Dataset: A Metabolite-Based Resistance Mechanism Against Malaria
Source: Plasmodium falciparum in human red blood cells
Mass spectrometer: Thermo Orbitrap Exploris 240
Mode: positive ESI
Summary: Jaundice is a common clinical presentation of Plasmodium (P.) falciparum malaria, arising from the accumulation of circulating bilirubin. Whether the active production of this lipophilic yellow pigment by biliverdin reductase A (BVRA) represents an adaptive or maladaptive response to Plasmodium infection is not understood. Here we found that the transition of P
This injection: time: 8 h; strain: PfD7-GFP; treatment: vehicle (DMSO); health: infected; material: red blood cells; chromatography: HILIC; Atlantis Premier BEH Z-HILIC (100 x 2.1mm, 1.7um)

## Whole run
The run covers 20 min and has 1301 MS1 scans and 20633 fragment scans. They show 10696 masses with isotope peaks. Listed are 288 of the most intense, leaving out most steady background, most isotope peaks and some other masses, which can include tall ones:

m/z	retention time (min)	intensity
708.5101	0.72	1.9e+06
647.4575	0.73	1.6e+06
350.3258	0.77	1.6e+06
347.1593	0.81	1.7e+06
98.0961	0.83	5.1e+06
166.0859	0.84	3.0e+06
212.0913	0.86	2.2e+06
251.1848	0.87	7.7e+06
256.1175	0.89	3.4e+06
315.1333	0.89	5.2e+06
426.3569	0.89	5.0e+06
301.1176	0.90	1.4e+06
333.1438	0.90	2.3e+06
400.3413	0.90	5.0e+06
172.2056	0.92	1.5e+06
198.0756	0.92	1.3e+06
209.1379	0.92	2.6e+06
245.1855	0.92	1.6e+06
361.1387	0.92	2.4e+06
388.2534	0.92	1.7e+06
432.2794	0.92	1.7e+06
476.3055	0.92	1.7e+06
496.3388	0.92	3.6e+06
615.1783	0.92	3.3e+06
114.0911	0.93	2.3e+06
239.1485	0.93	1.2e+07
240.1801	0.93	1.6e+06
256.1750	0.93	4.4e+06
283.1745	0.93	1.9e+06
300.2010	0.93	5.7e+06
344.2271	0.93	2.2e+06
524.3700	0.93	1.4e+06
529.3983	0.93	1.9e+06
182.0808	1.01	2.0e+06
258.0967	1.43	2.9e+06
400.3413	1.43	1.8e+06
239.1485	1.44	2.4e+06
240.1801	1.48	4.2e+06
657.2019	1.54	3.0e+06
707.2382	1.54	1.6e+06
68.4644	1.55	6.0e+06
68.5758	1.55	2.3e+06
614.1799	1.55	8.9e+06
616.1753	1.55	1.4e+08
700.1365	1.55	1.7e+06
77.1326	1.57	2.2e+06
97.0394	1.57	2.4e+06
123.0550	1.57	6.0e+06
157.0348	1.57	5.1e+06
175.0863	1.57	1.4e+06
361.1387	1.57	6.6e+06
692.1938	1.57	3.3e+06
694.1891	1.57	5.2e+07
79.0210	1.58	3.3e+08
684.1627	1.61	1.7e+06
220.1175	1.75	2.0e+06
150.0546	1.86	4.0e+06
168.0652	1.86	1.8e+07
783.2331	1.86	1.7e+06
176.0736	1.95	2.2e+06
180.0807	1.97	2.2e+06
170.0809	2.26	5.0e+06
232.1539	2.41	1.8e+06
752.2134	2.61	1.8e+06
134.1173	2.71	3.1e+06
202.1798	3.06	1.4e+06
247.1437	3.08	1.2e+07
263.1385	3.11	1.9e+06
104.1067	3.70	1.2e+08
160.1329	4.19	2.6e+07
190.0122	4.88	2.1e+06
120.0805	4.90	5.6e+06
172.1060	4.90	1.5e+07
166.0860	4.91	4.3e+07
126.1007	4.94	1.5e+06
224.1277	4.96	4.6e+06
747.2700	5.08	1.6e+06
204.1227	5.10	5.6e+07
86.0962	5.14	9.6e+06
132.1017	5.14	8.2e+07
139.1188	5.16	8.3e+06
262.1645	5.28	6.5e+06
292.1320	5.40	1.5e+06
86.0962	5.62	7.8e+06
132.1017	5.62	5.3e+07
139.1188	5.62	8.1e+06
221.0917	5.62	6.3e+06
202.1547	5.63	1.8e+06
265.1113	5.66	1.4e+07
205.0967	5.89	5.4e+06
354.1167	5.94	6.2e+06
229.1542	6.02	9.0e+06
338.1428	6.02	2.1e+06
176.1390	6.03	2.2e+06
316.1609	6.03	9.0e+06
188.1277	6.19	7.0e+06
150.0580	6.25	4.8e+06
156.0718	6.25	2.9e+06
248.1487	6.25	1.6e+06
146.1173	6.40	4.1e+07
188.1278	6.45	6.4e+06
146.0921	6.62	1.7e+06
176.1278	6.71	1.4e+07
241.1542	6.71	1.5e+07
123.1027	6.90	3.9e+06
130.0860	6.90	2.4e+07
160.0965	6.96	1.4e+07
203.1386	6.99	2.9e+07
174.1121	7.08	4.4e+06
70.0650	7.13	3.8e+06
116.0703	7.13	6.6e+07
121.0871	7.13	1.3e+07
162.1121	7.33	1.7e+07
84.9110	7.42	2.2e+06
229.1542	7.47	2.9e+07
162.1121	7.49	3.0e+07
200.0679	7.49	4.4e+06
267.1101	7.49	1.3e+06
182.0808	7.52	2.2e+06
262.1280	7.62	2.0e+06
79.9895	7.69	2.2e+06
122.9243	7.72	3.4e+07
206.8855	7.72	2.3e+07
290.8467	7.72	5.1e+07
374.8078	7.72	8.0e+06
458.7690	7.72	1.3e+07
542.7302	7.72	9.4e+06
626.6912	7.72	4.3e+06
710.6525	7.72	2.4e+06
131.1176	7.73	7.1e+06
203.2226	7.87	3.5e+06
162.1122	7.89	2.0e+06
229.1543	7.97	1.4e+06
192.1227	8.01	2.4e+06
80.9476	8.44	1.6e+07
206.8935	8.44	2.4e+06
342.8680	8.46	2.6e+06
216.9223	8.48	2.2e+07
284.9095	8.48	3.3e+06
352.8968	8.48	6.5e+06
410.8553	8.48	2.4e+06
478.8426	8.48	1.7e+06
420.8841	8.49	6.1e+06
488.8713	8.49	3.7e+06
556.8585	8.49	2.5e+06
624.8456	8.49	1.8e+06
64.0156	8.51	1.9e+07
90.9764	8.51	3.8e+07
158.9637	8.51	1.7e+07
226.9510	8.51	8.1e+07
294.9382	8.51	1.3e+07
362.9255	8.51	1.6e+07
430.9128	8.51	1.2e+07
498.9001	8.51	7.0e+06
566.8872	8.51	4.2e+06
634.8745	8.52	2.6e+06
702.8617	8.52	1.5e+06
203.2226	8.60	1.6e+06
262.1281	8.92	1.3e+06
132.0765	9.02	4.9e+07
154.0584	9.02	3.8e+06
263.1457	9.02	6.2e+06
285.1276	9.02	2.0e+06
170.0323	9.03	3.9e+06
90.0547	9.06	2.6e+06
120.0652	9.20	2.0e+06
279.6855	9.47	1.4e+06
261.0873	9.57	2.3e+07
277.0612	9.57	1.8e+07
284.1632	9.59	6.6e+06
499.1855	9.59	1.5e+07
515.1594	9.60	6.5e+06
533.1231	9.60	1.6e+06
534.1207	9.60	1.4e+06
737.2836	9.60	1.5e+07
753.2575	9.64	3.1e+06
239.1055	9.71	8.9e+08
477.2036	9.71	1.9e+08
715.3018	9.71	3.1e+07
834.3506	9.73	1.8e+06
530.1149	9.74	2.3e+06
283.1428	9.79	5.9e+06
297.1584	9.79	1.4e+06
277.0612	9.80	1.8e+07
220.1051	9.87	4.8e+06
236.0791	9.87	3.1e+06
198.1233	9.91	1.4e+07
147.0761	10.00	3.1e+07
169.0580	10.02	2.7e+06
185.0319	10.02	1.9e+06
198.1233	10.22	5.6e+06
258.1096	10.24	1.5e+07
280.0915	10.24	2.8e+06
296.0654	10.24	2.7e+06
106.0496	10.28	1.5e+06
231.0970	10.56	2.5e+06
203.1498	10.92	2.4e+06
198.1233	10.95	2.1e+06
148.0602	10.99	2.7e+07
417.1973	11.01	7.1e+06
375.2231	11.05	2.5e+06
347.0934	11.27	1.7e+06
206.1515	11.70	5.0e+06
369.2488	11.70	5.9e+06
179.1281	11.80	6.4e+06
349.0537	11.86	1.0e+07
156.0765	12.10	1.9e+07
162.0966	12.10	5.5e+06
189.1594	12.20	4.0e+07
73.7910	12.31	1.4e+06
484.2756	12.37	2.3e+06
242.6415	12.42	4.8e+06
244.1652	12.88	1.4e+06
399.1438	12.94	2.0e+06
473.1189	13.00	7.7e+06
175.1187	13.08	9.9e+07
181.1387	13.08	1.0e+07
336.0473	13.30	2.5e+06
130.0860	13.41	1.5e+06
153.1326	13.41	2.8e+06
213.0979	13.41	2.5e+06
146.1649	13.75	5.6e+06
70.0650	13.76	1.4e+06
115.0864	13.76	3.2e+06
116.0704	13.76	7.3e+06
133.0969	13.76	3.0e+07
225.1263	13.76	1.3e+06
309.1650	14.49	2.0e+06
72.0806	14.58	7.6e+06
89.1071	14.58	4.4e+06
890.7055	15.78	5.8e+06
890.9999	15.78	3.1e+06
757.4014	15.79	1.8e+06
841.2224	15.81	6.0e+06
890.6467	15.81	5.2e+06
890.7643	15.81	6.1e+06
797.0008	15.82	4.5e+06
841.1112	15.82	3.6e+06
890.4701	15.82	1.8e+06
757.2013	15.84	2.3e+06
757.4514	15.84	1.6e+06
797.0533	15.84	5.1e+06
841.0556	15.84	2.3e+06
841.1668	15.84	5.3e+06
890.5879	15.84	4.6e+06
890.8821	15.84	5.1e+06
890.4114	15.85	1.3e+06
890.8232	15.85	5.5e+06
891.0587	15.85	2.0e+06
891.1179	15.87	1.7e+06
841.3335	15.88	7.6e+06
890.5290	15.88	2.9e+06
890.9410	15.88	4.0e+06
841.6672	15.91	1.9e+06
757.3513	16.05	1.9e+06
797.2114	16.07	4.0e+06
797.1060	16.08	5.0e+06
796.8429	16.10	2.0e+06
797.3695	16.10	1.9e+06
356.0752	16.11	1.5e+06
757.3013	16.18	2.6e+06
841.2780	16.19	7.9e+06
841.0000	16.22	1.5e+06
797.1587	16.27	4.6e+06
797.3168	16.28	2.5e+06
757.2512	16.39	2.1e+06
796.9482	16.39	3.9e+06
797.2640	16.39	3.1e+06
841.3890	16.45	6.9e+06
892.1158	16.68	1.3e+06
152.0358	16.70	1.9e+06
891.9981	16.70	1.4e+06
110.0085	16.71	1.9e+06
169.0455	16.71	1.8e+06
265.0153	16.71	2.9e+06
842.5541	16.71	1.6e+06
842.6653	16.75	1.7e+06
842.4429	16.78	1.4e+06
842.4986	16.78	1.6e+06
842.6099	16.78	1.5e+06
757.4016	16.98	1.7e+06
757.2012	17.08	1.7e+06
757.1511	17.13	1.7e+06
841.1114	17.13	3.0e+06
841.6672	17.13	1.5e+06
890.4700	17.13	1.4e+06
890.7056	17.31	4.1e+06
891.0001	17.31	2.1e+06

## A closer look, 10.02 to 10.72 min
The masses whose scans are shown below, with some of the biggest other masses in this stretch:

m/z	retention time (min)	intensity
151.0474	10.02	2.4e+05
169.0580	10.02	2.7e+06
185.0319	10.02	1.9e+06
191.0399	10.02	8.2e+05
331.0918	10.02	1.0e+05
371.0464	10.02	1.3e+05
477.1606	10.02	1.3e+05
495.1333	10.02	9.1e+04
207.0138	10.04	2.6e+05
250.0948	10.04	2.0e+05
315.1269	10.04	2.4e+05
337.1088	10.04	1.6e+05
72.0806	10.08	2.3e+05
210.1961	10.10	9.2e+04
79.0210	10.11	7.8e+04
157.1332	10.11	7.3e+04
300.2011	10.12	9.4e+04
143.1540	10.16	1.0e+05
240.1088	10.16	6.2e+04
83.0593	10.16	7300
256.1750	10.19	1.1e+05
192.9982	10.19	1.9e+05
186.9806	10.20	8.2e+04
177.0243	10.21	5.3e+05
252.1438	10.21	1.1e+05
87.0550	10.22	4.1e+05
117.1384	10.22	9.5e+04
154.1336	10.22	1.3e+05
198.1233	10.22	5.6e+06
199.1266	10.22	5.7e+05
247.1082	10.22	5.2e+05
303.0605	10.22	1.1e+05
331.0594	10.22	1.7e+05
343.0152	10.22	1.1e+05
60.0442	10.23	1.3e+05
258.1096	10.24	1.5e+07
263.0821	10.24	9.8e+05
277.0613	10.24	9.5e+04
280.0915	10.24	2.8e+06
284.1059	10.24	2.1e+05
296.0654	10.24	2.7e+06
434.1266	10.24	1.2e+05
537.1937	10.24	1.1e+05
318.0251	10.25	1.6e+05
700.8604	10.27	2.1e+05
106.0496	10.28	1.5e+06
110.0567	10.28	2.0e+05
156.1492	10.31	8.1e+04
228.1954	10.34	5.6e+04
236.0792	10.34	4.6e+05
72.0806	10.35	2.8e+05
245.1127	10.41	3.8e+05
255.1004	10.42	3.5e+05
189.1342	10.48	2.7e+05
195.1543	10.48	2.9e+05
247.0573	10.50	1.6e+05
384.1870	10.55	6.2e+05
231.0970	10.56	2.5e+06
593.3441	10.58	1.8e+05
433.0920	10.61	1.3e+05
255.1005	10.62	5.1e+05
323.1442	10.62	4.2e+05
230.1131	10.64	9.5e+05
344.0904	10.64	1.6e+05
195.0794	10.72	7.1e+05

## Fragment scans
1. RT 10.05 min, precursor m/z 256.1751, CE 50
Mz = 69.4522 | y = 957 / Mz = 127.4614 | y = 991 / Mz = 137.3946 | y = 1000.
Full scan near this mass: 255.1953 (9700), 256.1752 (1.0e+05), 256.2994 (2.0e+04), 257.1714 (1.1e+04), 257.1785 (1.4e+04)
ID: Tentative composition C10H26NO6+. This ion alone may not settle the call. Much of the strong signal is not assigned to this ion.

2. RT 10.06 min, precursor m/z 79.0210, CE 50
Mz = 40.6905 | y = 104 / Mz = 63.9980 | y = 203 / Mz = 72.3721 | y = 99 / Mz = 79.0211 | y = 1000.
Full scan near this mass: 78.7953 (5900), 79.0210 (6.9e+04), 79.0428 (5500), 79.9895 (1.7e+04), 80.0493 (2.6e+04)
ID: Ion formula C2H7OS+; adduct and structure open. A better scan would help confirm this.

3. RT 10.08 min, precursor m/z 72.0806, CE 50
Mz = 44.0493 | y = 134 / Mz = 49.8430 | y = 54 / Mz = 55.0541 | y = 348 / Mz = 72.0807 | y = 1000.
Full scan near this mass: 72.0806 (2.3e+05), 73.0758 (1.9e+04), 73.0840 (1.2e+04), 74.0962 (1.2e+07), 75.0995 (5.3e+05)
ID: C4H10N+; most likely C4H9N as [M+H]+. No structure assigned.
Possible structures (probability):
  Pyrrolidine, C1CCNC1 as [M+H]+, p=22%
  1-aminobutan-2-ol, CCC(O)CN as [M+H-H2O]+, p=3%
  not listed, p=75%
Peaks:
  44.0493: C2H6N+
  55.0541: C4H7+
  72.0807: C4H10N+ (precursor)

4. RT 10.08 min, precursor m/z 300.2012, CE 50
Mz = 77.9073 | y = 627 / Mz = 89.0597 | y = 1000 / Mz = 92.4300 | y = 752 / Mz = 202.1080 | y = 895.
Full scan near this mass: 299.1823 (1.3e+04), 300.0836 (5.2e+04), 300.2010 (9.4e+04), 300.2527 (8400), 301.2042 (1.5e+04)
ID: Tentative composition C12H30NO7+. This ion alone may not settle the call.
Peaks:
  89.0597: C4H9O2+
  202.1080: C9H16NO4+

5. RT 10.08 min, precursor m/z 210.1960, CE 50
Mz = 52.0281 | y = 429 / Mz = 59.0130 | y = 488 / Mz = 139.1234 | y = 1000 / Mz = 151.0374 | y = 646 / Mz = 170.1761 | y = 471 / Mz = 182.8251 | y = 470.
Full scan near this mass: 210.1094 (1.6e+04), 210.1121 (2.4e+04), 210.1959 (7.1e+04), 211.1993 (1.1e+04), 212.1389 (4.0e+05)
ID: Ion formula C12H24N3+; adduct and structure open. A better scan would help confirm this. Much of the strong signal is not assigned to this ion.

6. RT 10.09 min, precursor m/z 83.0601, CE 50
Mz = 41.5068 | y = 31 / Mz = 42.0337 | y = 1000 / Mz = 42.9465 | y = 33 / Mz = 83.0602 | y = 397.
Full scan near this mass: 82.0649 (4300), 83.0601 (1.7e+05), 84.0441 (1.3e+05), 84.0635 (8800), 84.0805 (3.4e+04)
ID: Ion formula C4H7N2+; adduct and structure open. A better scan would help confirm this.
Peaks:
  42.0337: C2H4N+
  83.0602: C4H7N2+ (precursor)

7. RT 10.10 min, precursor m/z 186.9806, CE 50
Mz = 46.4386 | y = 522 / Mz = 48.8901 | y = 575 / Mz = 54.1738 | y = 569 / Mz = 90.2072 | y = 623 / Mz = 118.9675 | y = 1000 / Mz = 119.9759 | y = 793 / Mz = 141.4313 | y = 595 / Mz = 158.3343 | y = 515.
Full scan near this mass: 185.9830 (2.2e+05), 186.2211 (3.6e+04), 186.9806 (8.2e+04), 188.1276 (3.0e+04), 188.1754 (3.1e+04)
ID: Likely inorganic or metal-containing ion. A better scan would help confirm this.

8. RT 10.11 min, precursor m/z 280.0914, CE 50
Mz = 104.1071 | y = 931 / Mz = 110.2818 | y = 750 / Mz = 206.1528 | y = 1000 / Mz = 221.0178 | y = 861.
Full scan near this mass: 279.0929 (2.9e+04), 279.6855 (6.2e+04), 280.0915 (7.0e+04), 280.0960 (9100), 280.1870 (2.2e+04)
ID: [M+Na]+ of C8H20NO6P, probably Glycero-3-phosphocholine, C[N+](C)(C)CCOP(=O)([O-])OCC(O)CO. Likely class: Glycerophospholipids. The spectrum may be mixed.
Possible structures for C8H20NO6P [M+Na]+ (probability):
  Glycero-3-phosphocholine, C[N+](C)(C)CCOP(=O)([O-])OCC(O)CO, p=86%
  beta-glycerylphosphocholine, C[N+](C)(C)CCOP(=O)([O-])OC(CO)CO, p=6%
  not listed, p=8%
Peaks:
  104.1071: C5H14NO+ choline
  221.0178: C5H11NaO6P+ from *CCOP(=O)([O-])OCC(O)CO

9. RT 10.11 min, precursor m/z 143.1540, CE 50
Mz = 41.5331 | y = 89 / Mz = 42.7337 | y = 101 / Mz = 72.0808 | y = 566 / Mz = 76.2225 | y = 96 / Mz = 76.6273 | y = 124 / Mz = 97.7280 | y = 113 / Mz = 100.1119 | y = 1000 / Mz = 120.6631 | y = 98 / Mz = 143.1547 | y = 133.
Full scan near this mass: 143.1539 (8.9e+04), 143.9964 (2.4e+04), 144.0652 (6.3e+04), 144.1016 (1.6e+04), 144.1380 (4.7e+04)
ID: Ion formula C8H19N2+; adduct and structure open.
Peaks:
  72.0808: C4H10N+
  100.1119: C6H14N+
  143.1547: C8H19N2+ (precursor)

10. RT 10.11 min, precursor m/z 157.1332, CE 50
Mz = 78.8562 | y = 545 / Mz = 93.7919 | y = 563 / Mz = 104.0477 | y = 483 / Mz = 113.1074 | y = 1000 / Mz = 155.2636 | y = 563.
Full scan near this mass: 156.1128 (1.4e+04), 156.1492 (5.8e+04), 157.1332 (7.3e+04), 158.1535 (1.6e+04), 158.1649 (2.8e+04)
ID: Ion formula C8H17N2O+; adduct and structure open. A better scan would help confirm this. Much of the strong signal is not assigned to this ion.

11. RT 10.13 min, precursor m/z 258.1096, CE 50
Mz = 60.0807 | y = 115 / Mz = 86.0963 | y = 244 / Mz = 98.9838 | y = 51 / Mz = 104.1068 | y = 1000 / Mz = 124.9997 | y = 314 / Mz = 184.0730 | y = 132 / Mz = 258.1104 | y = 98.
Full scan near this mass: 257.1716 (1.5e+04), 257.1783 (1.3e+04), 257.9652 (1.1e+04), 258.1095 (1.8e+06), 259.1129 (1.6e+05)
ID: Elutes with scan 8, and together they fit one molecule, C8H20NO6P, as [M+Na]+ there and [M+H]+ here. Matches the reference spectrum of Glycero-3-phosphocholine. Formula C8H20NO6P, ion [M+H]+, structure C[N+](C)(C)CCOP(=O)([O-])OCC(O)CO.
Peaks:
  60.0807: C3H10N+
  86.0963: C5H12N+
  98.9838: H4O4P+
  104.1068: C5H14NO+
  124.9997: C2H6O4P+
  184.0730: C5H15NO4P+
  258.1104: C8H21NO6P+ (precursor)

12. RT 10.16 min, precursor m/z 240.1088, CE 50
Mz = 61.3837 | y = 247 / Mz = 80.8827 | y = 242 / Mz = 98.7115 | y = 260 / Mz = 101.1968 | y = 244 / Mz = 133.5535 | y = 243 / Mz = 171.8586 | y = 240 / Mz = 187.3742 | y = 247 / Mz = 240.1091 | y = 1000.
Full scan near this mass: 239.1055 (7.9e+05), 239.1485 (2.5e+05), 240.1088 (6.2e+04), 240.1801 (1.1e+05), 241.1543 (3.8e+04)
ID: Ion formula C8H19N2O4S+; adduct and structure open. The selected precursor is its M+1 isotope peak. The spectrum may be mixed.

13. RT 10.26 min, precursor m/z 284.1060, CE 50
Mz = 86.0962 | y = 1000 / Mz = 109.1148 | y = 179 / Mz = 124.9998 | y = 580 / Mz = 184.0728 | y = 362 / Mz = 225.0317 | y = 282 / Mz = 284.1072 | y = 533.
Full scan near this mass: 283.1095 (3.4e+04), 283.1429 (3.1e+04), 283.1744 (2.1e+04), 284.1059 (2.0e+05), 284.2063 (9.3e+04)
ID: Losses from the precursor: C3H9N to 225.0317. By mass alone: 86.0962 C5H12N+. No confident formula. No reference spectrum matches.

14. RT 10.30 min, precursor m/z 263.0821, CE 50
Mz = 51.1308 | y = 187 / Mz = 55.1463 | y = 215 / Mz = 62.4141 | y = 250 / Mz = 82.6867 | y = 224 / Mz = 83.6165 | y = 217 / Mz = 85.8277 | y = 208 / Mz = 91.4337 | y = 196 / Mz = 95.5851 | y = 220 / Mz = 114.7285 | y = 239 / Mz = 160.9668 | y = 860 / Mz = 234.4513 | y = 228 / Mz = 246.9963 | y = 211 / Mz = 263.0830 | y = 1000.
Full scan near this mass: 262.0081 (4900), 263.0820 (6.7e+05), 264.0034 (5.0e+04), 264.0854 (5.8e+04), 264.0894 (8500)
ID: Ion formula C8H20KN2O3S+; adduct and structure open. This ion alone may not settle the call. Much of the strong signal is not assigned to this ion.

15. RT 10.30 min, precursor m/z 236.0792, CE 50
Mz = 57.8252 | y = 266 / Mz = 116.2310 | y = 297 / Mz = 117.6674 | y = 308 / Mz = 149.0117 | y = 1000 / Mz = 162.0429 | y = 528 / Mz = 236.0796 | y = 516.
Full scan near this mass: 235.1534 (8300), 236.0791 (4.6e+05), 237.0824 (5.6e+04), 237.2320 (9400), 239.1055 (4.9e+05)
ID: Tentatively Hercynine, C[N+](C)(C)C(Cc1cnc[nH]1)C(=O)[O-] (C9H15N3O2, [M+K]+). Likely class: Carboxylic acids and derivatives. This ion alone may not settle the call.
Peaks:
  149.0117: C5H6KN2O+
  162.0429: C6H9KN3+
  236.0796: C9H15KN3O2+ (precursor)

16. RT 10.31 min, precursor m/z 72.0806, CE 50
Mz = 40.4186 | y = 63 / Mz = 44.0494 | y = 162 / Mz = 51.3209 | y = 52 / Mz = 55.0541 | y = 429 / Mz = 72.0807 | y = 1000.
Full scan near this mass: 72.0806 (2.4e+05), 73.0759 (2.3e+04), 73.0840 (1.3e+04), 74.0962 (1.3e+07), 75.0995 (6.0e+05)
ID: C4H10N+; most likely C4H9N as [M+H]+. No structure assigned.
Possible structures (probability):
  Pyrrolidine, C1CCNC1 as [M+H]+, p=22%
  1-aminobutan-2-ol, CCC(O)CN as [M+H-H2O]+, p=3%
  not listed, p=75%
Peaks:
  44.0494: C2H6N+
  55.0541: C4H7+
  72.0807: C4H10N+ (precursor)

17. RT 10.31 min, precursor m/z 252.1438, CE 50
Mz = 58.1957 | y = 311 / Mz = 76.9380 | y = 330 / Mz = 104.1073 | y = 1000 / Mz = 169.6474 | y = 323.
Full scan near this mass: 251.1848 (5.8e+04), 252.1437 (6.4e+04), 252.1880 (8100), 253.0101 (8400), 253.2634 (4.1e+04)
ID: Tentative composition C10H22NO6+. A better scan would help confirm this.
Peaks:
  104.1073: C5H14NO+

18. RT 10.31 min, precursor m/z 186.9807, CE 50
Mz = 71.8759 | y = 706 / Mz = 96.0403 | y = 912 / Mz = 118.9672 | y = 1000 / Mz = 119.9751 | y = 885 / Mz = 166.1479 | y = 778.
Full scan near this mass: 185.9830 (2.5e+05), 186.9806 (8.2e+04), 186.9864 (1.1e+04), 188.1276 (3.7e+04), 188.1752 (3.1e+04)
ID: Likely inorganic or metal-containing ion.

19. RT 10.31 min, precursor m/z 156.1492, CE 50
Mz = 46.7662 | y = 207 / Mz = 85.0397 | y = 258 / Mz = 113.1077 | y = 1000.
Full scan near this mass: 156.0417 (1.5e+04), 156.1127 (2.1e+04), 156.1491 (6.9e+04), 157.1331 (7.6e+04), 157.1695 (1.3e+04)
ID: C8H18N3+; most likely C8H17N3 as [M+H]+. No structure assigned. A better scan would help confirm this.
Peaks:
  113.1077: C6H13N2+

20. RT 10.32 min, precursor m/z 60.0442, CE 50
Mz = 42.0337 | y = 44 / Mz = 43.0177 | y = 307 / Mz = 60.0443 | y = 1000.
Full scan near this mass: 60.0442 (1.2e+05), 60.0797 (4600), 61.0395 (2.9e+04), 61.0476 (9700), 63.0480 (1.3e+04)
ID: Ion formula C2H6NO+; adduct and structure open. Likely class: Carboximidic acids and derivatives. Possibly formed in the source.
Peaks:
  42.0337: C2H4N+
  43.0177: C2H3O+
  60.0443: C2H6NO+ (precursor)

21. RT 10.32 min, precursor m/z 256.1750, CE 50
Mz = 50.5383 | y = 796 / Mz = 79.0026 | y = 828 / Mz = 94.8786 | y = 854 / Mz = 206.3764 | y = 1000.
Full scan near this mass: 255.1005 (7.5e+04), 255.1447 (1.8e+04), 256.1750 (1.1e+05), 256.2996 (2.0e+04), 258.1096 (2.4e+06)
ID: Tentative composition C10H26NO6+. This ion alone may not settle the call. Much of the strong signal is not assigned to this ion.

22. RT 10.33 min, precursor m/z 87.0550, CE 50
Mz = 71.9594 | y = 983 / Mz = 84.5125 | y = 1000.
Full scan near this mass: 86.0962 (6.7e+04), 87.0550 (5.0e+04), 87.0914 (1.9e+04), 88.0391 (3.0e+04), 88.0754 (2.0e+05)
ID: Ion formula C3H7N2O+; adduct and structure open. A better scan would help confirm this.

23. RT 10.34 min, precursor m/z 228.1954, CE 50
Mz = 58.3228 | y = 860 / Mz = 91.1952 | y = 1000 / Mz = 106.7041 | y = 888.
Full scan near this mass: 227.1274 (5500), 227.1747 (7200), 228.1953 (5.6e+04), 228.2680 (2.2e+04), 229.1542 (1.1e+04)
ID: Ion formula C13H26NO2+; adduct and structure open. A better scan would help confirm this. Much of the strong signal is not assigned to this ion.

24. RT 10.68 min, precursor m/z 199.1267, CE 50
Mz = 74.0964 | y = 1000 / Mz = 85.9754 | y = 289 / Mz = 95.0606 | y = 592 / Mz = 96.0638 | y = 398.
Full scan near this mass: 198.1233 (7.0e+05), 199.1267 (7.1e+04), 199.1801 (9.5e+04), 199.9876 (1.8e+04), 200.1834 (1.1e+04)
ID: Tentatively Hercynine, C[N+](C)(C)C(Cc1cnc[nH]1)C(=O)[O-] (C9H15N3O2, [M+H]+). Likely class: Carboxylic acids and derivatives. The selected precursor is its M+1 isotope peak. The spectrum may be mixed.

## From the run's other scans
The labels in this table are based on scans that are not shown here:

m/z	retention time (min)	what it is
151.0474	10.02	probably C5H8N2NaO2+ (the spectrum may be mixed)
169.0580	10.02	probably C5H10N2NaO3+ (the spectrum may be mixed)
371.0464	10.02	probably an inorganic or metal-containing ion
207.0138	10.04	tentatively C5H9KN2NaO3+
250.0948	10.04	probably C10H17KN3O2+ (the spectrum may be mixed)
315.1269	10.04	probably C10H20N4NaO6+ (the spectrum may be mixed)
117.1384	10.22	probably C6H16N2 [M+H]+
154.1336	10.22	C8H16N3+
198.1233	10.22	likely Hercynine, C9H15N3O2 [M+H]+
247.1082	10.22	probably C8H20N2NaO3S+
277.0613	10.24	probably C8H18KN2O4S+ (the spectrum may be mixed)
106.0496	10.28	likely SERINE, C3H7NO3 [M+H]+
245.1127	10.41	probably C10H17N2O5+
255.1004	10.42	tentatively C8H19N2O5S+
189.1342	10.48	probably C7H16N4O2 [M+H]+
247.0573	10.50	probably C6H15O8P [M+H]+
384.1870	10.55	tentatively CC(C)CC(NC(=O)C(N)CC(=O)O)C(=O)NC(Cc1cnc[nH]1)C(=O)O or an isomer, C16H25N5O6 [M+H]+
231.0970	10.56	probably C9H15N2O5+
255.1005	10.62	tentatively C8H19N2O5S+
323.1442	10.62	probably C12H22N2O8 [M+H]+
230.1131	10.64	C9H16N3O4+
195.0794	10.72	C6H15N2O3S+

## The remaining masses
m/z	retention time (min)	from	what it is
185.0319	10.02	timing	probably [M+K]+ of the molecule that gives 169.0580 (C5H10N2O3)
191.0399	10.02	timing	probably [M+2Na-H]+ of the molecule that gives 169.0580 (C5H10N2O3)
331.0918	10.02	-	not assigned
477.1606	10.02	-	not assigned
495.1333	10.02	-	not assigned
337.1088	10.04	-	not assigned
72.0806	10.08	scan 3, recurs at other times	probably C4H9N [M+H]+ (perhaps background, or a peak's tail)
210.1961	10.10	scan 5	probably C12H24N3+ (the spectrum may be mixed)
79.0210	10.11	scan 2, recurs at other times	probably C2H7OS+ (perhaps background, or a peak's tail)
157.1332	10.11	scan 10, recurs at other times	probably C8H17N2O+ (the spectrum may be mixed) (perhaps background, or a peak's tail)
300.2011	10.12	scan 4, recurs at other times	tentatively C12H30NO7+ (perhaps background, or a peak's tail)
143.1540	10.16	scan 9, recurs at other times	C8H19N2+ (perhaps background, or a peak's tail)
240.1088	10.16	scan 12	perhaps an isotope peak of C8H19N2O4S+
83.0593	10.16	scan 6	probably C4H7N2+
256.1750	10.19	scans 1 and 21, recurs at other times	tentatively C10H26NO6+ (the spectrum may be mixed) (perhaps background, or a peak's tail)
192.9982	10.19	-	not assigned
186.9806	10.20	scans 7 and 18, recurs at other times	probably an inorganic or metal-containing ion (perhaps background, or a peak's tail)
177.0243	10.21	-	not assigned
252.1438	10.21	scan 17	tentatively C10H22NO6+
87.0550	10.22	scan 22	probably C3H7N2O+
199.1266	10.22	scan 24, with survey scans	probably an isotope peak of 198.1233
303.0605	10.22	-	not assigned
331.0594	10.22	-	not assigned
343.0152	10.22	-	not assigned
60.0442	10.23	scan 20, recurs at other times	C2H6NO+ (perhaps background, or a peak's tail)
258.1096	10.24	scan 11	putatively Glycero-3-phosphocholine, C8H20NO6P [M+H]+
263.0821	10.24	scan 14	probably C8H20KN2O3S+ (the spectrum may be mixed)
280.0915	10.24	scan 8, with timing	probably [M+Na]+ of the molecule that gives 258.1096 (putatively Glycero-3-phosphocholine)
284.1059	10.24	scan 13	not assigned
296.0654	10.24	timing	probably [M+K]+ of the molecule that gives 258.1096 (putatively Glycero-3-phosphocholine)
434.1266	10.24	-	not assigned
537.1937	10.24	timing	probably [2M+Na]+ of the molecule that gives 258.1096 (putatively Glycero-3-phosphocholine)
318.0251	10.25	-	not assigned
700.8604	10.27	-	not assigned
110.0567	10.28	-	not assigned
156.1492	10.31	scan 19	probably C8H17N3 [M+H]+
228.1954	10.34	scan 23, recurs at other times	probably C13H26NO2+ (the spectrum may be mixed) (perhaps background, or a peak's tail)
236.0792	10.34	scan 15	tentatively Hercynine, C9H15N3O2 [M+K]+
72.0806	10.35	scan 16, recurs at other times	probably C4H9N [M+H]+ (perhaps background, or a peak's tail)
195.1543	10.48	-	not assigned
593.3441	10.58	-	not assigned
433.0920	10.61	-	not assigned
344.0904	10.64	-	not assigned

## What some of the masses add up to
- At 10.02 min, 3 masses probably come from one molecule, C5H10N2O3: 169.0580 [M+Na]+, 185.0319 [M+K]+ and 191.0399 [M+2Na-H]+.
- At 10.24 min, 4 masses probably come from one molecule, putatively Glycero-3-phosphocholine (C8H20NO6P): 258.1096 [M+H]+, 280.0915 [M+Na]+, 296.0654 [M+K]+ and 537.1937 [2M+Na]+.